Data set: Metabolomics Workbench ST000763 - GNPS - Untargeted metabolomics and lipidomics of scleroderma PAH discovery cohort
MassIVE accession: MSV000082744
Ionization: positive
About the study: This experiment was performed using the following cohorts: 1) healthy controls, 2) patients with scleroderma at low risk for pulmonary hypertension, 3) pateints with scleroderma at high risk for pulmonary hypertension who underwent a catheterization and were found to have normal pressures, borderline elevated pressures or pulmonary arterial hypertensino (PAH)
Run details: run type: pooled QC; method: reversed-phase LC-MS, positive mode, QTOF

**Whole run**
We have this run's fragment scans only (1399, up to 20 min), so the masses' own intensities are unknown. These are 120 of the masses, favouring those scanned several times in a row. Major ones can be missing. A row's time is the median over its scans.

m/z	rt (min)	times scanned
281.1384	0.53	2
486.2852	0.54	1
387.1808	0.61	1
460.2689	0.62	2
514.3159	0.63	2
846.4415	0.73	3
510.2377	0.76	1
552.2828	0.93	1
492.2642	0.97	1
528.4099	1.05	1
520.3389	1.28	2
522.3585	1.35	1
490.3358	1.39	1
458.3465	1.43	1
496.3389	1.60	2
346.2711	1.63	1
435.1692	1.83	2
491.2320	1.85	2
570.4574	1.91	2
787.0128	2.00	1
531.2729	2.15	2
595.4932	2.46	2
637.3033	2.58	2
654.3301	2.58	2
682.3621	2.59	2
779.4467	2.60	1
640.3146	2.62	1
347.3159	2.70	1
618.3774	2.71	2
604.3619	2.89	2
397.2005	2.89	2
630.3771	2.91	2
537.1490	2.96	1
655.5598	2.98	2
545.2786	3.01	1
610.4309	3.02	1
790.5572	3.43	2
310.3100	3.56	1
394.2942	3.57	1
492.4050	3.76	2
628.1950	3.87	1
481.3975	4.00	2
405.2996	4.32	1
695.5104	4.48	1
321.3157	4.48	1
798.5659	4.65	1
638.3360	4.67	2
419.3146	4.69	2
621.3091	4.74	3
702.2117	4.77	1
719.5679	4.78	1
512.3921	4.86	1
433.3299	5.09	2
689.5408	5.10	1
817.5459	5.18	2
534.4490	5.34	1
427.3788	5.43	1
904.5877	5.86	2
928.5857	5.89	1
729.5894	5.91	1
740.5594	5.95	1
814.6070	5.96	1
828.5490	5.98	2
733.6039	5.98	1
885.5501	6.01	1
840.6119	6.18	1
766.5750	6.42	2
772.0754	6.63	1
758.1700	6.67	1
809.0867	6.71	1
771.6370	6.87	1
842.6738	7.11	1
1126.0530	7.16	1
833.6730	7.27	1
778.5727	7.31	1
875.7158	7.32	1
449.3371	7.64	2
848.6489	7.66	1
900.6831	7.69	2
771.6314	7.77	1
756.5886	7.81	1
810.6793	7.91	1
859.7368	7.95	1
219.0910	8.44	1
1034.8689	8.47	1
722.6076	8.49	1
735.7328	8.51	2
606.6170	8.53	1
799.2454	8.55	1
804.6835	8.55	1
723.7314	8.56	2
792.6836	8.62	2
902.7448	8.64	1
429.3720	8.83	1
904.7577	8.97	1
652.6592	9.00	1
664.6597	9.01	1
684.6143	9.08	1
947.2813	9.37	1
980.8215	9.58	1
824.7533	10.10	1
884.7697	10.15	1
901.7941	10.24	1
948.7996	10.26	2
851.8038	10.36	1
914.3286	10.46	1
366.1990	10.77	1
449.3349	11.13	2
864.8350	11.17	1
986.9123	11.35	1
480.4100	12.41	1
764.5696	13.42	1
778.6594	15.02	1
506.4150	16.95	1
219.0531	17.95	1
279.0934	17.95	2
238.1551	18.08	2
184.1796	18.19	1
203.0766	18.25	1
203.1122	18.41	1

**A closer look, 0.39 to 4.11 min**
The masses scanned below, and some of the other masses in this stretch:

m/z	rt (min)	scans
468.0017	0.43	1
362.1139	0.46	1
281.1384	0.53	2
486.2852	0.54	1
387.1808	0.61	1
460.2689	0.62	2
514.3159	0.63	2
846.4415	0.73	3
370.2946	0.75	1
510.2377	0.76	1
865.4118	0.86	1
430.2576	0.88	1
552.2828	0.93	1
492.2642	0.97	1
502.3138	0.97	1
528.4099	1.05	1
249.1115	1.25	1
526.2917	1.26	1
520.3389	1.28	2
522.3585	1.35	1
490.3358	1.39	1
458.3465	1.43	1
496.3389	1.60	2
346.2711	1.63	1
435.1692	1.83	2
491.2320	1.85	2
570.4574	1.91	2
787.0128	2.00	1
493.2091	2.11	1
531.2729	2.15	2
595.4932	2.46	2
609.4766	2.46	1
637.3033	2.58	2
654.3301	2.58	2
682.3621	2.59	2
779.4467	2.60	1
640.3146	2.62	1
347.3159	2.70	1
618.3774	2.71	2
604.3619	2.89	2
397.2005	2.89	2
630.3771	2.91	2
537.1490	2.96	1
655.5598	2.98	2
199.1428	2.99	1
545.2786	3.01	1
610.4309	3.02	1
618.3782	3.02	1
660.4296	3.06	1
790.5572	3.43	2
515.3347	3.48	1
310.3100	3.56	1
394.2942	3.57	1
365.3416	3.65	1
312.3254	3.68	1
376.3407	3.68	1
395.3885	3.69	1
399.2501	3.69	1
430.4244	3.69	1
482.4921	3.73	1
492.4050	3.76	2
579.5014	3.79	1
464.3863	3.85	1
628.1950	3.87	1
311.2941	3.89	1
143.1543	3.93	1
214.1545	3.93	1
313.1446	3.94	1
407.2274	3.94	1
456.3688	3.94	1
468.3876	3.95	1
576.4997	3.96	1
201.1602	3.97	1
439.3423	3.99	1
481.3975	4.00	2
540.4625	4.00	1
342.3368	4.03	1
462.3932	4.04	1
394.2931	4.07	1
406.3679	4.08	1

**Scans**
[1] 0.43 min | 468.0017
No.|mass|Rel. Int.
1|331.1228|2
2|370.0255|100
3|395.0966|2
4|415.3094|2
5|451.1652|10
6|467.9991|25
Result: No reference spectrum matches. Formula candidates: C10H15NO18P+, score 0.12. Losses from the precursor: H3PO4 to 370.0255.

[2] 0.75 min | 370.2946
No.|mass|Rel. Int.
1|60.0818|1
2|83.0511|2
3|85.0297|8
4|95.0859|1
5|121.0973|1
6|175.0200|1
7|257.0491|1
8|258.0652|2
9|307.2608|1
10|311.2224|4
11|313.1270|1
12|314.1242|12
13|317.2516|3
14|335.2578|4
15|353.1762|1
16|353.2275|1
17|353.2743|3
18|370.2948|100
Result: CAR 14:1, C21H39NO4, [M+H]+; acylcarnitine by its class-specific fragments.
Assigned peaks: 60.0818 C3H10N+; 95.0859 C7H11+; 311.2224 C18H31O4+ (C3H9N lost); 335.2578 C21H35O3+ (H2O + NH3 lost); 370.2948 C21H40NO4+ (precursor)

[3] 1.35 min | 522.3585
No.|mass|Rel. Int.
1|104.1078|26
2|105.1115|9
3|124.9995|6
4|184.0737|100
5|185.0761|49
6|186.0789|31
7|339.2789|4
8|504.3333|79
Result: Ion formula C26H53NO7P+; adduct and structure open.

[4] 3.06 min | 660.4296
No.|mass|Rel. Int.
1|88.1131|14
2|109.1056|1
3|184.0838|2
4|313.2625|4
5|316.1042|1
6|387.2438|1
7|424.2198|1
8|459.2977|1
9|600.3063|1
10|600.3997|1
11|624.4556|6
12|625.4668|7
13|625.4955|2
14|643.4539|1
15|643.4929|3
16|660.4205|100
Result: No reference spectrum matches. No formula scored well. Losses from the precursor: HCl to 624.4556. Low-mass fragments fit 88.1131 C5H14N+.

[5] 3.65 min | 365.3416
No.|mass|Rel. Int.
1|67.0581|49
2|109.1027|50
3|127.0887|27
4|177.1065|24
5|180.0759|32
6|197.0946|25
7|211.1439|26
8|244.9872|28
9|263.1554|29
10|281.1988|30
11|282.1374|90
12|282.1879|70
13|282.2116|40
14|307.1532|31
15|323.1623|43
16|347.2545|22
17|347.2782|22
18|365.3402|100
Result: Best ion formula, uncertain: C24H45O2+. This scan alone may not settle the call.

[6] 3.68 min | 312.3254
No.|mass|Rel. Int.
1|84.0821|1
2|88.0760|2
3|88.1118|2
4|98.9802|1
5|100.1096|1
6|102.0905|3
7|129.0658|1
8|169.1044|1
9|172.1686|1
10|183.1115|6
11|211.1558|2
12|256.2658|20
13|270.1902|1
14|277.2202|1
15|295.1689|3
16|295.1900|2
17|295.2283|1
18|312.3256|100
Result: Likely formula C20H41NO ([M+H]+, ion C20H42NO+).

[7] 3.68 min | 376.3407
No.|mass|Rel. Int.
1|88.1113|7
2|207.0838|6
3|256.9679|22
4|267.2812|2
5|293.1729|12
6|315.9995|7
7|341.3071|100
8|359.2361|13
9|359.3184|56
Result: A weak lead: MG 18:0, C21H42O4, [M+NH4]+. This scan alone may not settle the call. Confidence 0.58.
Assigned peaks: 341.3071 C21H41O3+ (H2O + NH3 lost); 359.3184 C21H43O4+ (NH3 lost)

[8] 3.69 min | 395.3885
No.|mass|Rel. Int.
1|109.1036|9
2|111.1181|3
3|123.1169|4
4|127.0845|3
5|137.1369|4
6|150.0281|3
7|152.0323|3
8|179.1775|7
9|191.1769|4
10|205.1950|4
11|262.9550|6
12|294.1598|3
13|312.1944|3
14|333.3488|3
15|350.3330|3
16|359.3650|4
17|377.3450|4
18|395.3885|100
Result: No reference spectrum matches. No formula scored well. Losses from the precursor: C2H7N to 350.3330. Low-mass fragments fit 123.1169 C9H15+, 111.1181 C8H15+.

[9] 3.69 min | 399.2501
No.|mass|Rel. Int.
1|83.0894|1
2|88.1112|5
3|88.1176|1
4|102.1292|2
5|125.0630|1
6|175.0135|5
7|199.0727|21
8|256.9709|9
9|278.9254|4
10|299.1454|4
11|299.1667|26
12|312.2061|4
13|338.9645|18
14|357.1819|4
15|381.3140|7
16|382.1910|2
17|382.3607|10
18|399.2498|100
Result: Ion formula C18H40O7P+; adduct and structure open. This scan alone may not settle the call.

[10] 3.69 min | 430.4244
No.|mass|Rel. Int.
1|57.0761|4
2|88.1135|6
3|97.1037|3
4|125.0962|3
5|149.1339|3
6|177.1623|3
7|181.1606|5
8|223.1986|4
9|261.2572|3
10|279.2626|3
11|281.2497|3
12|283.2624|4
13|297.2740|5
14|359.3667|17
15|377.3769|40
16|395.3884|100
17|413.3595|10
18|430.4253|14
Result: Likely formula C26H52O3 ([M+NH4]+, ion C26H56NO3+). Confidence 0.89. Likely class: Fatty Acyls. This scan alone may not settle the call.
Assigned peaks: 359.3667 C26H47+; 377.3769 C26H49O+ (2 H2O + NH3 lost); 395.3884 C26H51O2+ (H2O + NH3 lost); 430.4253 C26H56NO3+ (precursor)
Structure candidates for C26H52O3 [M+NH4]+, most likely first: 18-hydroxyhexacosanoic acid, CCCCCCCCC(O)CCCCCCCCCCCCCCCCC(=O)O 0.05; 17-hydroxyhexacosanoic acid, CCCCCCCCCC(O)CCCCCCCCCCCCCCCC(=O)O 0.04; 16-hydroxyhexacosanoic acid, CCCCCCCCCCC(O)CCCCCCCCCCCCCCC(=O)O 0.04; 20-hydroxyhexacosanoic acid, CCCCCCC(O)CCCCCCCCCCCCCCCCCCC(=O)O 0.04; 9-hydroxyhexacosanoic acid, CCCCCCCCCCCCCCCCCC(O)CCCCCCCC(=O)O 0.04; other 0.79

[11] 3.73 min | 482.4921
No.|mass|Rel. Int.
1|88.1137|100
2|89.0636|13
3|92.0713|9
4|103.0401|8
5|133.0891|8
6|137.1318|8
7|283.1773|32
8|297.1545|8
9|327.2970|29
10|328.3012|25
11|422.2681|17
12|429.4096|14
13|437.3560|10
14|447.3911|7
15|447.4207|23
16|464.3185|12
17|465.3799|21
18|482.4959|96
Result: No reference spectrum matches. No formula scored well. Low-mass fragments fit 103.0401 C4H7O3+, 92.0713 C3H10NO2+.

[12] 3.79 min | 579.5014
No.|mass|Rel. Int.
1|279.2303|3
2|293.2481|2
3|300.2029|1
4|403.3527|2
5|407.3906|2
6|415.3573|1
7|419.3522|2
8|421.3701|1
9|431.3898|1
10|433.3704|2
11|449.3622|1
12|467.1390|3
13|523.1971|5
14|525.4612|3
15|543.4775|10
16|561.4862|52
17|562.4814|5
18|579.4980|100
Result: Best ion formula, uncertain: C36H67O5+. This scan alone may not settle the call.

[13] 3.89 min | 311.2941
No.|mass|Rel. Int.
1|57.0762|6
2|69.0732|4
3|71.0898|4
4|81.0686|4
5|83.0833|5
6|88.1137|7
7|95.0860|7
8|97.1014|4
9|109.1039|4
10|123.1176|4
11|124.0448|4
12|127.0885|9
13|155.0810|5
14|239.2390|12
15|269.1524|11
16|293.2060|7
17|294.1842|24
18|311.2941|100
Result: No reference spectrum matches. No formula scored well. Low-mass fragments fit 123.1176 C9H15+, 97.1014 C7H13+, 95.0860 C7H11+.

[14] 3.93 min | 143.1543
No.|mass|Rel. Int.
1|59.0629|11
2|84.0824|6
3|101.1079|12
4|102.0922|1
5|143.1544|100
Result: Likely formula C8H18N2 ([M+H]+, ion C8H19N2+).

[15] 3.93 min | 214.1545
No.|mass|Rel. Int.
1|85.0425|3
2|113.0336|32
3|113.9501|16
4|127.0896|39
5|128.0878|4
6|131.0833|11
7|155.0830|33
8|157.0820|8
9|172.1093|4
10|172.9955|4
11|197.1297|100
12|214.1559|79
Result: Best ion formula, uncertain: C10H20N3O2+. Another ion of the same compound would help confirm this.

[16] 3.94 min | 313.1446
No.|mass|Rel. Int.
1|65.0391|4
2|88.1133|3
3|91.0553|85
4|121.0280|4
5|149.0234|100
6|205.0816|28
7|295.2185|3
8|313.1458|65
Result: [M+H]+ of C19H20O4; probably Benzyl butyl phthalate, CCCCOC(=O)c1ccccc1C(=O)OCc1ccccc1 or a near isomer. Confidence 0.81. Likely class: Benzene and substituted derivatives.
Assigned peaks: 65.0391 C5H5+; 91.0553 C7H7+; 149.0234 C8H5O3+; 313.1458 C19H21O4+ (precursor)
Structure candidates for C19H20O4 [M+H]+, most likely first: Benzyl butyl phthalate, CCCCOC(=O)c1ccccc1C(=O)OCc1ccccc1 0.45; other 0.55

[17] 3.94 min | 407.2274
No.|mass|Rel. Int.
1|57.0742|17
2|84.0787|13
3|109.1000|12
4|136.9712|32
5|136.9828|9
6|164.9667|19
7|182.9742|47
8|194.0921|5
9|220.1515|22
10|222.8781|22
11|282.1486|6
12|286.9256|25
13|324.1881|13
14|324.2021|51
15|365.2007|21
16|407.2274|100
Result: Best ion formula, uncertain: C20H39O4S2+. This scan alone may not settle the call.

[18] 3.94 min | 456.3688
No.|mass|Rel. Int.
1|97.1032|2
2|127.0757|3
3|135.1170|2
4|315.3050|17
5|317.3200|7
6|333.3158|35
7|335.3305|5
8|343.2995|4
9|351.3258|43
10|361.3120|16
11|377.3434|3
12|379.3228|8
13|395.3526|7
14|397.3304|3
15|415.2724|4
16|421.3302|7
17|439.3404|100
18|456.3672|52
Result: Likely formula C26H46O5 ([M+NH4]+, ion C26H50NO5+). Confidence 0.99. Likely class: Fatty Acyls.
Assigned peaks: 315.3050 C23H39+; 317.3200 C23H41+; 333.3158 C23H41O+; 335.3305 C23H43O+; 351.3258 C23H43O2+; 361.3120 C24H41O2+; 379.3228 C24H43O3+ (C2H7NO2 lost); 395.3526 C25H47O3+ (CH3NO2 lost); 421.3302 C26H45O4+ (H2O + NH3 lost); 456.3672 C26H50NO5+ (precursor)
Structure candidates for C26H46O5 [M+NH4]+, most likely first: CCCCCCCCCCCCCCCCCC=C1CC(CO)(COC(C)=O)OC1=O 0.46; other 0.54

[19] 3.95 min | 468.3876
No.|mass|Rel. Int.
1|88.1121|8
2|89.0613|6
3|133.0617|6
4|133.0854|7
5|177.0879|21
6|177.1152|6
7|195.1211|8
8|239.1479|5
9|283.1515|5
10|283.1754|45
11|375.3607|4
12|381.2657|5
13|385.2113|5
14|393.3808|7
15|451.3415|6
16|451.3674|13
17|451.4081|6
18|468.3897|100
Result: Best ion formula, uncertain: C24H54NO7+.

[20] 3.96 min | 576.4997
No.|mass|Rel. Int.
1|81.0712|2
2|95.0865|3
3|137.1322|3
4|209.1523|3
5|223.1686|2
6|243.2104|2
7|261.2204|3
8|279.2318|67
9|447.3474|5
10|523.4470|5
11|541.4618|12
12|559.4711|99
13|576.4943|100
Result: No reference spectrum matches. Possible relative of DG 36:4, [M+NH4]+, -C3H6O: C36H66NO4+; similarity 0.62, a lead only. Formula candidates: C36H66NO4+, score 0.86. Top candidate: [M+NH4]+ of C36H62O4. If C36H66NO4+: fragments: 559.4711 C36H63O4+, 541.4618 C36H61O3+, 447.3474 C28H47O4+, 279.2318 C18H31O2+.

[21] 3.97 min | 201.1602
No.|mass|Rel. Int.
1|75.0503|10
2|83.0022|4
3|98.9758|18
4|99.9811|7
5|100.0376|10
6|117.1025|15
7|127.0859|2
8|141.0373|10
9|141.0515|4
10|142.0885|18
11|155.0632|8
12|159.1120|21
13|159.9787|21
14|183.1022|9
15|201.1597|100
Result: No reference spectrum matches. No formula scored well. Losses from the precursor: C3H9N to 142.0885. Low-mass fragments fit 117.1025 C5H13N2O+.

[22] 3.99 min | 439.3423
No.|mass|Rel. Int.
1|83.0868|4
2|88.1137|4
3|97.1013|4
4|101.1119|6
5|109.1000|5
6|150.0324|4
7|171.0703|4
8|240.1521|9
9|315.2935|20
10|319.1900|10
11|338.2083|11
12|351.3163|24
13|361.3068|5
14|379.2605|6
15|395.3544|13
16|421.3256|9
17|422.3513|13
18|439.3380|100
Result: Comes out with scan 18, and the two masses fit one molecule, C26H46O5, as [M+NH4]+ there and [M+H]+ here. Going by this scan only: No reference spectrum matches. No formula scored well. Losses from the precursor: CO2 to 395.3544. Low-mass fragments fit 97.1013 C7H13+.

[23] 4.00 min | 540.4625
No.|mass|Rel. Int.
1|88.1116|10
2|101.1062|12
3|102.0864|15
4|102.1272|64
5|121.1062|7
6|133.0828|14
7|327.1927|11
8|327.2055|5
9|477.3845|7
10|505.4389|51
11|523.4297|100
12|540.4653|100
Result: Best ion formula, uncertain: C32H62NO5+. This scan alone may not settle the call.

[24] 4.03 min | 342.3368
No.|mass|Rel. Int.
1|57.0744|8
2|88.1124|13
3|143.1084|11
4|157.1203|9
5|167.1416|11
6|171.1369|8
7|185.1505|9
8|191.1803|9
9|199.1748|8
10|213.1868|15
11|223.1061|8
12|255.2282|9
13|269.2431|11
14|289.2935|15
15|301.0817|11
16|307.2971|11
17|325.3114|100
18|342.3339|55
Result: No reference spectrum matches. Formula candidates: C21H44NO2+, score 0.19. Losses from the precursor: NH3 to 325.3114. Low-mass fragments fit 88.1124 C5H14N+.

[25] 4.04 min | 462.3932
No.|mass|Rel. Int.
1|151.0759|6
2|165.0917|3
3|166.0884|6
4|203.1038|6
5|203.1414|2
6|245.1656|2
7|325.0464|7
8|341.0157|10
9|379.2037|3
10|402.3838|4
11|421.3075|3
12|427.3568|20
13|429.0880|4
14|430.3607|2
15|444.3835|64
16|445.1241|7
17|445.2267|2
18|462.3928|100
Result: Best ion formula, uncertain: C29H52NO3+. Another ion of the same compound would help confirm this. Confidence 0.67.
Assigned peaks: 151.0759 C9H11O2+; 165.0917 C10H13O2+; 427.3568 C29H47O2+ (H2O + NH3 lost); 444.3835 C29H50NO2+ (H2O lost); 462.3928 C29H52NO3+ (precursor)

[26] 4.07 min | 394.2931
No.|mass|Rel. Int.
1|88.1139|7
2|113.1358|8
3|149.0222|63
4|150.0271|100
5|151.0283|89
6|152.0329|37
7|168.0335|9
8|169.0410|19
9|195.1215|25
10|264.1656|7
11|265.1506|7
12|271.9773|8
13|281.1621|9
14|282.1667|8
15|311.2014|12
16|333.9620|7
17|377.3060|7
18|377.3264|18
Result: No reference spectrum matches. No formula scored well.

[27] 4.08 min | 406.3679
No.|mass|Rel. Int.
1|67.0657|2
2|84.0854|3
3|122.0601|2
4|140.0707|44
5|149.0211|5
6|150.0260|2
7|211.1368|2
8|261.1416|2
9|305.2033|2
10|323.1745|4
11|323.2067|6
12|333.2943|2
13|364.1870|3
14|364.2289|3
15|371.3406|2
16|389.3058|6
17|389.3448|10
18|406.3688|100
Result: Best ion formula, uncertain: C26H48NO2+. Confidence 0.52.
Assigned peaks: 122.0601 C7H8NO+; 140.0707 C7H10NO2+; 389.3448 C26H45O2+ (NH3 lost); 406.3688 C26H48NO2+ (precursor)

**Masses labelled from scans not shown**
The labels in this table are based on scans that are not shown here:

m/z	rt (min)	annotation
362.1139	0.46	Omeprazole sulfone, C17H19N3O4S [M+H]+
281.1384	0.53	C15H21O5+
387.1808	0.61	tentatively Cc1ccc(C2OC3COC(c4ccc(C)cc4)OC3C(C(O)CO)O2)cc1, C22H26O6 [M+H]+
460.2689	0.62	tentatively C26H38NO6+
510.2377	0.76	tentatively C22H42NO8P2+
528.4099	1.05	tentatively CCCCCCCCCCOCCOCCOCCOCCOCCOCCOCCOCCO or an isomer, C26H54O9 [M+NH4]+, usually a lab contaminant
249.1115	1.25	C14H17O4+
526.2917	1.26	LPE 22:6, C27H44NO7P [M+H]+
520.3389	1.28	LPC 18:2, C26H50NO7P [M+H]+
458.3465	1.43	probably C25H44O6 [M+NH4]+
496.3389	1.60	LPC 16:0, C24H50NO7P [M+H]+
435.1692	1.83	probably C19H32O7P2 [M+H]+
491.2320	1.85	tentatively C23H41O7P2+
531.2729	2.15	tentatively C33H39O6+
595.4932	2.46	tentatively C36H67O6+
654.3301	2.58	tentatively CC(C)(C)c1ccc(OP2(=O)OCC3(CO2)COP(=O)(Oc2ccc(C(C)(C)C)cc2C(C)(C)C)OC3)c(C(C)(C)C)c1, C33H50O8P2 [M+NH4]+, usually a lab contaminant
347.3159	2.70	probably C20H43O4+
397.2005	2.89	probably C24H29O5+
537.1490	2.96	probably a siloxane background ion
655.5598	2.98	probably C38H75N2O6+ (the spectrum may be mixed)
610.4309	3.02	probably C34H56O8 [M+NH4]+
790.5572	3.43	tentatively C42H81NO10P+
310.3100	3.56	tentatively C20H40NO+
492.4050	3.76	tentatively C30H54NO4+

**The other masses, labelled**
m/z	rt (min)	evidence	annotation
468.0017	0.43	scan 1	unassigned
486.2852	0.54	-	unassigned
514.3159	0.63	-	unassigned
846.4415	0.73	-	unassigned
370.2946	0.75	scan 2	CAR 14:1, C21H39NO4 [M+H]+
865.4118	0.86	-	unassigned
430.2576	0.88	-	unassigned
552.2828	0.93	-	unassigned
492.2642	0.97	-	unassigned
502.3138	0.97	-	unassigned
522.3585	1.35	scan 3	probably C26H53NO7P+
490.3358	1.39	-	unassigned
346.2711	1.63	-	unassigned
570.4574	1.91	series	likely a PEG-type polymer or detergent, one of a series with steps of C2H4O
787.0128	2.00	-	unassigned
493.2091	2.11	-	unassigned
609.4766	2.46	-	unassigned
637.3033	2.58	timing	probably [M+H]+ of the molecule that gives 654.3301 (C33H50O8P2), usually a lab contaminant
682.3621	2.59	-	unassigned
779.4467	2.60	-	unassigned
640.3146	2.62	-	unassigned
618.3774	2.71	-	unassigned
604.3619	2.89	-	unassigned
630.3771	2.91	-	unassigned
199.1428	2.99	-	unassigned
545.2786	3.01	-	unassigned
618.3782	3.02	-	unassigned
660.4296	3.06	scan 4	unassigned
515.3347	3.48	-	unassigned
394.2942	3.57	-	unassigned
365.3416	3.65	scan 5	tentatively C24H45O2+
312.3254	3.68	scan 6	probably C20H41NO [M+H]+
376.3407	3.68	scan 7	tentatively MG 18:0, C21H42O4 [M+NH4]+
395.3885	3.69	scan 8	unassigned
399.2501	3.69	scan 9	probably C18H40O7P+
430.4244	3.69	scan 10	probably C26H52O3 [M+NH4]+
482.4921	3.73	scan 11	unassigned
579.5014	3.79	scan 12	tentatively C36H67O5+
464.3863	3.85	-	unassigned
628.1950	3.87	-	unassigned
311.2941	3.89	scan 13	unassigned
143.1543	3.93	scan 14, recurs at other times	probably C8H18N2 [M+H]+ (perhaps background, or a peak's tail)
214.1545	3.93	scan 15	tentatively C10H20N3O2+
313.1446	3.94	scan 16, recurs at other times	likely Benzyl butyl phthalate or an isomer, C19H20O4 [M+H]+, usually a lab contaminant (perhaps background, or a peak's tail)
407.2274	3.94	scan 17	tentatively C20H39O4S2+
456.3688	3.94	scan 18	probably C26H46O5 [M+NH4]+
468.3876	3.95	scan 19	tentatively C24H54NO7+
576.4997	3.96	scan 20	unassigned
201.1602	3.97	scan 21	unassigned
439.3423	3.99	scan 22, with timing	probably [M+H]+ of the molecule that gives 456.3688 (C26H46O5)
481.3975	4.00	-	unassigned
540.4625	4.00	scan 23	tentatively C32H62NO5+
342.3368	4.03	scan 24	unassigned
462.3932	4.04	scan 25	tentatively C29H52NO3+
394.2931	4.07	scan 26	unassigned
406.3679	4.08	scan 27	tentatively C26H48NO2+

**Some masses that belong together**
- At 2.58 min, 2 masses probably come from one molecule, tentatively CC(C)(C)c1ccc(OP2(=O)OCC3(CO2)COP(=O)(Oc2ccc(C(C)(C)C)cc2C(C)(C)C)OC3)c(C(C)(C)C)c1 (C33H50O8P2), usually a lab contaminant: 654.3301 [M+NH4]+ and 637.3033 [M+H]+.
- At 3.94 min, 2 masses probably come from one molecule, C26H46O5: 456.3688 [M+NH4]+ and 439.3423 [M+H]+.